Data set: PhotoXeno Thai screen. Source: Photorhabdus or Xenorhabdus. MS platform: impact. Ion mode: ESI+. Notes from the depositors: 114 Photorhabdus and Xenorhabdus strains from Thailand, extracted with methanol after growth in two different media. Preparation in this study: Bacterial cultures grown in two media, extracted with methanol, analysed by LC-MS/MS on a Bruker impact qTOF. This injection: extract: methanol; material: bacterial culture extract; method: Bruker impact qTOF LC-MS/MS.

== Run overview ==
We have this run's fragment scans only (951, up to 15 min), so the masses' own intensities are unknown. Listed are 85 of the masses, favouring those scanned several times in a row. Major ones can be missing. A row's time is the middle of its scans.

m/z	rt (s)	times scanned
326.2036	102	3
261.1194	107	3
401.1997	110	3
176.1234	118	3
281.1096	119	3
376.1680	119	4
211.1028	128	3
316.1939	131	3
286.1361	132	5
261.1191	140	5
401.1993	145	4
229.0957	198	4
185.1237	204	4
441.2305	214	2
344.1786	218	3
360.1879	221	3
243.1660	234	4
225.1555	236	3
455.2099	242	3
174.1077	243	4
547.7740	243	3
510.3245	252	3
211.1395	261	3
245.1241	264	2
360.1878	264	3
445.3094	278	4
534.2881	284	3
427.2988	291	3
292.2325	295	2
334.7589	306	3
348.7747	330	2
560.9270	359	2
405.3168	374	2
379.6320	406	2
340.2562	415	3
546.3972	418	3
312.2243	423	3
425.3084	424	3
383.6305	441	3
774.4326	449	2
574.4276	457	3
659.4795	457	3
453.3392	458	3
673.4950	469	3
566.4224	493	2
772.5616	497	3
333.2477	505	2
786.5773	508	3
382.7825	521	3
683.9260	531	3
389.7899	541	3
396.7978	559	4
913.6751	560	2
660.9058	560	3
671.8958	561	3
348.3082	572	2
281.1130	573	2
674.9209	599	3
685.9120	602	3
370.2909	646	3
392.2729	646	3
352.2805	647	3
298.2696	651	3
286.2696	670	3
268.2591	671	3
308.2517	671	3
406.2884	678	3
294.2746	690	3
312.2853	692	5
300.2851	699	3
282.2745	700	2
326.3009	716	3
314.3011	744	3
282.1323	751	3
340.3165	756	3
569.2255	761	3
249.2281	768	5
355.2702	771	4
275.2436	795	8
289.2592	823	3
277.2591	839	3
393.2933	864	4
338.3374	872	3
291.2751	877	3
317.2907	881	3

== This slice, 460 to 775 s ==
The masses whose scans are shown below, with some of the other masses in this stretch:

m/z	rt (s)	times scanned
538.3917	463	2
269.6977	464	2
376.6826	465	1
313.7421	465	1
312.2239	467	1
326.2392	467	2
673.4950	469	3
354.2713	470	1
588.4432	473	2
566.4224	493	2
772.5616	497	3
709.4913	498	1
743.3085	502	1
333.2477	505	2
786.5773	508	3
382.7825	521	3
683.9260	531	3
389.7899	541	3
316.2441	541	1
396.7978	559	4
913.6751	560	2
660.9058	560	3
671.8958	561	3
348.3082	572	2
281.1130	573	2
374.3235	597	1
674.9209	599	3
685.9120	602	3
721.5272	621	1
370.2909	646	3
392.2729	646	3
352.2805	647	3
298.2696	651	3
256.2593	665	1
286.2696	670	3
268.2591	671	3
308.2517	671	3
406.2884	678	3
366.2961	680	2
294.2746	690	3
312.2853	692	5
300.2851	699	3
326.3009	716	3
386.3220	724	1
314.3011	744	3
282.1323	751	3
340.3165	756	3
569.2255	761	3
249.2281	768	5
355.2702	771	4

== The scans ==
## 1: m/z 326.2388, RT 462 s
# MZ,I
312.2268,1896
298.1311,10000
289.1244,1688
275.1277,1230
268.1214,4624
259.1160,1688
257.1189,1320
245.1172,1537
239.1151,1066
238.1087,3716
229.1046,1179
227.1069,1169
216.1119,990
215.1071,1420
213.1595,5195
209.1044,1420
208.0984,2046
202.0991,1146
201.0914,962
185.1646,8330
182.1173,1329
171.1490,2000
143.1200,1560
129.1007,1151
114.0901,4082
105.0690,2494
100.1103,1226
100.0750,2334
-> Fragments with one fitting formula: 100.1103 C6H14N+.

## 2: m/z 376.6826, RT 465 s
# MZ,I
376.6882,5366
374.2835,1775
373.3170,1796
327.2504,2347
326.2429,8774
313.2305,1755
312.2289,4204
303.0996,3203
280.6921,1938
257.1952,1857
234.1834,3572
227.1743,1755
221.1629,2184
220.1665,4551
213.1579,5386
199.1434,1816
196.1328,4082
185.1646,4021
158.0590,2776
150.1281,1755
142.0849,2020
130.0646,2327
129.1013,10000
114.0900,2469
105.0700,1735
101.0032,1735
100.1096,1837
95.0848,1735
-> Fragments with one fitting formula: 150.1281 C10H16N+, 100.1096 C6H14N+.

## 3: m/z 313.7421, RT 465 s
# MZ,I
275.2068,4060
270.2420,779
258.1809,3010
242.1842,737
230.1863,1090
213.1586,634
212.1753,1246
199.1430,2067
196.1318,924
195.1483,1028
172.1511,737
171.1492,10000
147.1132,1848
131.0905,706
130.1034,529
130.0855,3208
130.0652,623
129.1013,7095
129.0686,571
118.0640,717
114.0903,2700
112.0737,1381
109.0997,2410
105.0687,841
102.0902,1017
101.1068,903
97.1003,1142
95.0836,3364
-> Fragments with one fitting formula: 101.1068 C5H13N2+, 97.1003 C7H13+.

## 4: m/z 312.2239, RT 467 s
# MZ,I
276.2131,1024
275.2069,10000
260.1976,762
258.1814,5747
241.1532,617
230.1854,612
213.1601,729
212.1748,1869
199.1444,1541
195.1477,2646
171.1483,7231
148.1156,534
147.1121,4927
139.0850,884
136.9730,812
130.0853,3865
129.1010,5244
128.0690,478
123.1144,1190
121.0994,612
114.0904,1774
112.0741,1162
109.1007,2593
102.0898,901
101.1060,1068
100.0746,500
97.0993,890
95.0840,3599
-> Fragments with one fitting formula: 101.1060 C5H13N2+, 97.0993 C7H13+.

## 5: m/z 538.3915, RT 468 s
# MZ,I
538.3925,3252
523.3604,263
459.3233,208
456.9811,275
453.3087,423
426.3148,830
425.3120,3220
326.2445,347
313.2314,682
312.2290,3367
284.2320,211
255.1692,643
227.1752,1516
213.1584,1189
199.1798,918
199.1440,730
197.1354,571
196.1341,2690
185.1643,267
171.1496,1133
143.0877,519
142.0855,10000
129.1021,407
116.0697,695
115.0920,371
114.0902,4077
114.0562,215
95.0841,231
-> Best ion formula, uncertain: C28H52N5O5+.
Peak formulas, by exact mass:
- 114.0902: C6H12NO+
- 116.0697: C5H10NO2+
- 142.0855: C7H12NO2+
- 171.1496: C9H19N2O+
- 196.1341: C11H18NO2+
- 199.1440: C10H19N2O2+
- 199.1798: C11H23N2O+
- 213.1584: C11H21N2O2+
- 227.1752: C12H23N2O2+
- 255.1692: C13H23N2O3+
- 312.2290: C16H30N3O3+
- 453.3087: C23H41N4O5+ (loss of C5H11N)
- 538.3925: C28H52N5O5+ precursor

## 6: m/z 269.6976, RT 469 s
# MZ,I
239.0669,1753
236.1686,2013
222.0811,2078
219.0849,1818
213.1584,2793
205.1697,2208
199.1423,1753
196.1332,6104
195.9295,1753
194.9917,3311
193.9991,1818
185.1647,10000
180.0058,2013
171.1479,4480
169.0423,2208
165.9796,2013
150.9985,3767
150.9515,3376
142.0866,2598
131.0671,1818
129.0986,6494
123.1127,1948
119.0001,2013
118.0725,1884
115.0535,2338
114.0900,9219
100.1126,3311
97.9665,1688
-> No annotation.

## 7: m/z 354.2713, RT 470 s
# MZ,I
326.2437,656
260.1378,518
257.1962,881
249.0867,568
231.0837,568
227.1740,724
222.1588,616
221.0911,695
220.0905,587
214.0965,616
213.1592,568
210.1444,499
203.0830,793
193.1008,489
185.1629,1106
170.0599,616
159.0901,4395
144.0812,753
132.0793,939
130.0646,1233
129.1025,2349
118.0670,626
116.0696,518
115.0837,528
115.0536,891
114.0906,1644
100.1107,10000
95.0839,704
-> Ion formula C19H36N3O3+; adduct and structure open. May be an in-source fragment.
Peak formulas, by exact mass:
- 95.0839: C7H11+
- 100.1107: C6H14N+
- 114.0906: C6H12NO+
- 115.0536: C9H7+
- 116.0696: C5H10NO2+
- 130.0646: C9H8N+
- 132.0793: C9H10N+
- 144.0812: C10H10N+
- 159.0901: C10H11N2+
- 170.0599: C11H8NO+
- 185.1629: C10H21N2O+
- 193.1008: C15H13+
- 213.1592: C11H21N2O2+
- 222.1588: C12H20N3O+
- 227.1740: C12H23N2O2+
- 326.2437: C17H32N3O3+ (loss of C2H4)

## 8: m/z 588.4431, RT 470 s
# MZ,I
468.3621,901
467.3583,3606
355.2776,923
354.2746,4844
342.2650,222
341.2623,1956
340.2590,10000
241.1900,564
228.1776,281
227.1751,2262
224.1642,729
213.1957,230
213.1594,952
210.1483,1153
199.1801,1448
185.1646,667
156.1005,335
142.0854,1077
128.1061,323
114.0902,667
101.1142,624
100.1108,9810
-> Tentatively CNC(C(=O)N(C)C(C(=O)N(C)C(C(=O)N(C)C(CC(C)C)C(=O)NCCc1ccccc1)C(C)C)C(C)C)C(C)C or a related isomer (C33H57N5O4, [M+H]+). Class: Carboxylic acids and derivatives.
Peak formulas, by exact mass:
- 100.1108: C6H14N+
- 114.0902: C6H12NO+
- 142.0854: C7H12NO2+
- 185.1646: C10H21N2O+
- 199.1801: C11H23N2O+
- 210.1483: C12H20NO2+
- 213.1594: C11H21N2O2+
- 224.1642: C13H22NO2+
- 227.1751: C12H23N2O2+
- 241.1900: C13H25N2O2+

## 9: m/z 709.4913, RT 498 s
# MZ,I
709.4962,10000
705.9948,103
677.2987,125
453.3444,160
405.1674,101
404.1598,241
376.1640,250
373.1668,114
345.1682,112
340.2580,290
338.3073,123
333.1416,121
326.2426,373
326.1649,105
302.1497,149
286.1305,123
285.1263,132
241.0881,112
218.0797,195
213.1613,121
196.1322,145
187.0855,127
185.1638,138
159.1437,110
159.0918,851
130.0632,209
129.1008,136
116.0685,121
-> C38H66N6NaO5+; most likely C38H66N6O5 as [M+Na]+. No structure assigned. Class: Carboxylic acids and derivatives. This ion alone may not settle the call.
Peak formulas, by exact mass:
- 159.0918: C10H11N2+
- 185.1638: C10H21N2O+
- 187.0855: C11H11N2O+
- 196.1322: C11H18NO2+
- 241.0881: C7H14N4NaO4+
- 338.3073: C21H40NO2+
- 709.4962: C38H66N6NaO5+ precursor

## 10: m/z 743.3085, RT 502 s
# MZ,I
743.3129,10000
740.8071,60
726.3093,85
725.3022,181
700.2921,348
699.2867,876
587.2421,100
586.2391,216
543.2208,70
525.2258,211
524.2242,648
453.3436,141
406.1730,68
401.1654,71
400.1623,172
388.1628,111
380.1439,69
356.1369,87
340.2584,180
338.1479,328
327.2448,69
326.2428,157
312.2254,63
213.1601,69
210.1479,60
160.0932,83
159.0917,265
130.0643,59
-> Best ion formula, uncertain: C40H44N6NaO7+. This ion alone may not settle the call.
Peak formulas, by exact mass:
- 130.0643: C9H8N+
- 159.0917: C10H11N2+
- 210.1479: C12H20NO2+
- 725.3022: C40H42N6NaO6+ (loss of H2O)
- 743.3129: C40H44N6NaO7+ precursor

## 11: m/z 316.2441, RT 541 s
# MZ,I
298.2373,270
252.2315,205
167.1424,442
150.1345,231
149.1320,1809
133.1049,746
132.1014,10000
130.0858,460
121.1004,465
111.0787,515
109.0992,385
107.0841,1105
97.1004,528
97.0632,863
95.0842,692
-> Precursor ion composition C17H34NO4+; no structure assigned.
Peak formulas, by exact mass:
- 95.0842: C7H11+
- 97.0632: C6H9O+
- 97.1004: C7H13+
- 107.0841: C8H11+
- 111.0787: C7H11O+
- 121.1004: C9H13+
- 130.0858: C6H12NO2+
- 132.1014: C6H14NO2+
- 149.1320: C11H17+
- 167.1424: C11H19O+

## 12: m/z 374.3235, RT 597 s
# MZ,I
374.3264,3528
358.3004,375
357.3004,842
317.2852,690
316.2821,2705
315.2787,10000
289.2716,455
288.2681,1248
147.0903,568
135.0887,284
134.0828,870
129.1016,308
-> Tentative formulas, best first: C21H44NO4+, score 0.78. Top candidate: [M+NH4]+ of C21H40O4. Under C21H44NO4+: assigned product ions: 357.3004 C21H41O4+, 288.2681 C20H34N+.

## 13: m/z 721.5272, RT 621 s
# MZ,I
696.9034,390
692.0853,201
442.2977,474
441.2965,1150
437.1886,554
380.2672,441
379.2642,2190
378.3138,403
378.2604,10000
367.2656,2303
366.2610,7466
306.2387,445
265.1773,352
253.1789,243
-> Tentative formulas, best first: C39H78O9P+, score 0.08.

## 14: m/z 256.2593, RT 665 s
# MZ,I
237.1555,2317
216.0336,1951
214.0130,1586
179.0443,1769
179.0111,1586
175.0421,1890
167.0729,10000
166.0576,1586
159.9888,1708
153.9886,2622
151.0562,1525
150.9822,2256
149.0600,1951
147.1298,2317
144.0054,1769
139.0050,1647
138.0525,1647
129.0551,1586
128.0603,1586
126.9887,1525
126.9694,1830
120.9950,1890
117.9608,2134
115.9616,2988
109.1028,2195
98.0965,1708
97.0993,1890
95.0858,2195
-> Fragments with one fitting formula: 97.0993 C7H13+.

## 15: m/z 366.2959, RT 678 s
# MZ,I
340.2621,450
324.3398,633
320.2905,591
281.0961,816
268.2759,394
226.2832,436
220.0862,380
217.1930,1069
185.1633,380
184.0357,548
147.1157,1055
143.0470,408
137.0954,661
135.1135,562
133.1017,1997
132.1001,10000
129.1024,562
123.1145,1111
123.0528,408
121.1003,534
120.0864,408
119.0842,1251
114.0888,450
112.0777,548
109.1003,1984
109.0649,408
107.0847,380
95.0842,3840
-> C22H40NO3+; most likely C22H39NO3 as [M+H]+. No structure assigned. Class: Carboxylic acids and derivatives.
Peak formulas, by exact mass:
- 95.0842: C7H11+
- 109.0649: C7H9O+
- 109.1003: C8H13+
- 114.0888: C6H12NO+
- 119.0842: C9H11+
- 121.1003: C9H13+
- 123.1145: C9H15+
- 132.1001: C6H14NO2+
- 137.0954: C9H13O+
- 143.0470: C10H7O+
- 147.1157: C11H15+
- 217.1930: C16H25+
- 320.2905: C21H38NO+ (loss of CH2O2)

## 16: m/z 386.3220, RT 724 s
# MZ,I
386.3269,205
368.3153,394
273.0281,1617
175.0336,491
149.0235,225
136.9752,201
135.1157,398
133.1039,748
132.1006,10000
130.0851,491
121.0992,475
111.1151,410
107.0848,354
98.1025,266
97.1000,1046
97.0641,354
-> Ion formula C22H44NO4+; adduct and structure open. Class: Carboxylic acids and derivatives.
Peak formulas, by exact mass:
- 97.1000: C7H13+
- 111.1151: C8H15+
- 121.0992: C9H13+
- 130.0851: C6H12NO2+
- 132.1006: C6H14NO2+
- 386.3269: C22H44NO4+ precursor

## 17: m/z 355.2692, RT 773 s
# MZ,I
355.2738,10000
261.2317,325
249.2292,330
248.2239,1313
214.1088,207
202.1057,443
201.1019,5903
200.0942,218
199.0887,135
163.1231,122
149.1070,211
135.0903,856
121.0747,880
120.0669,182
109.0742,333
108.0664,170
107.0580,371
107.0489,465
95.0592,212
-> Tentative formulas, best first: C23H35N2O+, score 0.15.

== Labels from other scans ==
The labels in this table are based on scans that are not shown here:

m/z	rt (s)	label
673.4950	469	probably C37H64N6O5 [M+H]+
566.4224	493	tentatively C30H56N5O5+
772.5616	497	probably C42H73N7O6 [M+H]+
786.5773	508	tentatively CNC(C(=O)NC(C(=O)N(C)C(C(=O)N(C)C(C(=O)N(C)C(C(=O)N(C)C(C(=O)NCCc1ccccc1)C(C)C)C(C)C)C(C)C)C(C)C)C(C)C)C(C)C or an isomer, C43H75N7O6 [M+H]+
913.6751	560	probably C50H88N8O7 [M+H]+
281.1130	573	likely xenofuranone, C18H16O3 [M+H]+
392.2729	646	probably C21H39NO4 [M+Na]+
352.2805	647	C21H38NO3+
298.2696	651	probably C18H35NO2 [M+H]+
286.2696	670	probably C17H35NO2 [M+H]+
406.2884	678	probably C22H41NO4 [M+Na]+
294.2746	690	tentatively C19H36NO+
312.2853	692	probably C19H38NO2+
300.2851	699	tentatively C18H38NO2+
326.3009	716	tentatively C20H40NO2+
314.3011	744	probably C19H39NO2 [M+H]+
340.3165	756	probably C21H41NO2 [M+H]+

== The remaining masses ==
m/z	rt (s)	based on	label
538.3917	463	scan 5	tentatively C28H52N5O5+
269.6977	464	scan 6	unassigned
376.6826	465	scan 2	unassigned
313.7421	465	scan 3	unassigned
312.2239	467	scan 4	unassigned
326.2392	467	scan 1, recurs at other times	unassigned (perhaps background, or a peak's tail)
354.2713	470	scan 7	probably C19H36N3O3+
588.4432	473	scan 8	tentatively CNC(C(=O)N(C)C(C(=O)N(C)C(C(=O)N(C)C(CC(C)C)C(=O)NCCc1ccccc1)C(C)C)C(C)C)C(C)C or an isomer, C33H57N5O4 [M+H]+
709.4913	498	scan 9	probably C38H66N6O5 [M+Na]+
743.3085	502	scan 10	tentatively C40H44N6NaO7+
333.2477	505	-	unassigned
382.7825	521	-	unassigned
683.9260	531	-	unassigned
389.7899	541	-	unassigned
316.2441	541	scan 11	C17H34NO4+
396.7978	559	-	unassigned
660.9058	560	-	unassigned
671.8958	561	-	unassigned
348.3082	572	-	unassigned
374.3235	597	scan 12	unassigned
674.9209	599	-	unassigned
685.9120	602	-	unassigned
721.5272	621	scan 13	unassigned
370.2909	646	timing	probably [M+H]+ of the molecule that gives 392.2729 (C21H39NO4)
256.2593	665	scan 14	unassigned
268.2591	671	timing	probably [M+H-H2O]+ of the molecule that gives 286.2696 (C17H35NO2)
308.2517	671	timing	probably [M+Na]+ of the molecule that gives 286.2696 (C17H35NO2)
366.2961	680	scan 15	probably C22H39NO3 [M+H]+
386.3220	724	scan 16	C22H44NO4+
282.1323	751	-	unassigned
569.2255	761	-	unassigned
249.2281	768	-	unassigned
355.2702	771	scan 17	unassigned

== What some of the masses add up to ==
- At 646 s, 2 masses probably come from one molecule, C21H39NO4: 392.2729 [M+Na]+ and 370.2909 [M+H]+.
- At 670 s, 3 masses probably come from one molecule, C17H35NO2: 286.2696 [M+H]+, 308.2517 [M+Na]+ and 268.2591 [M+H-H2O]+.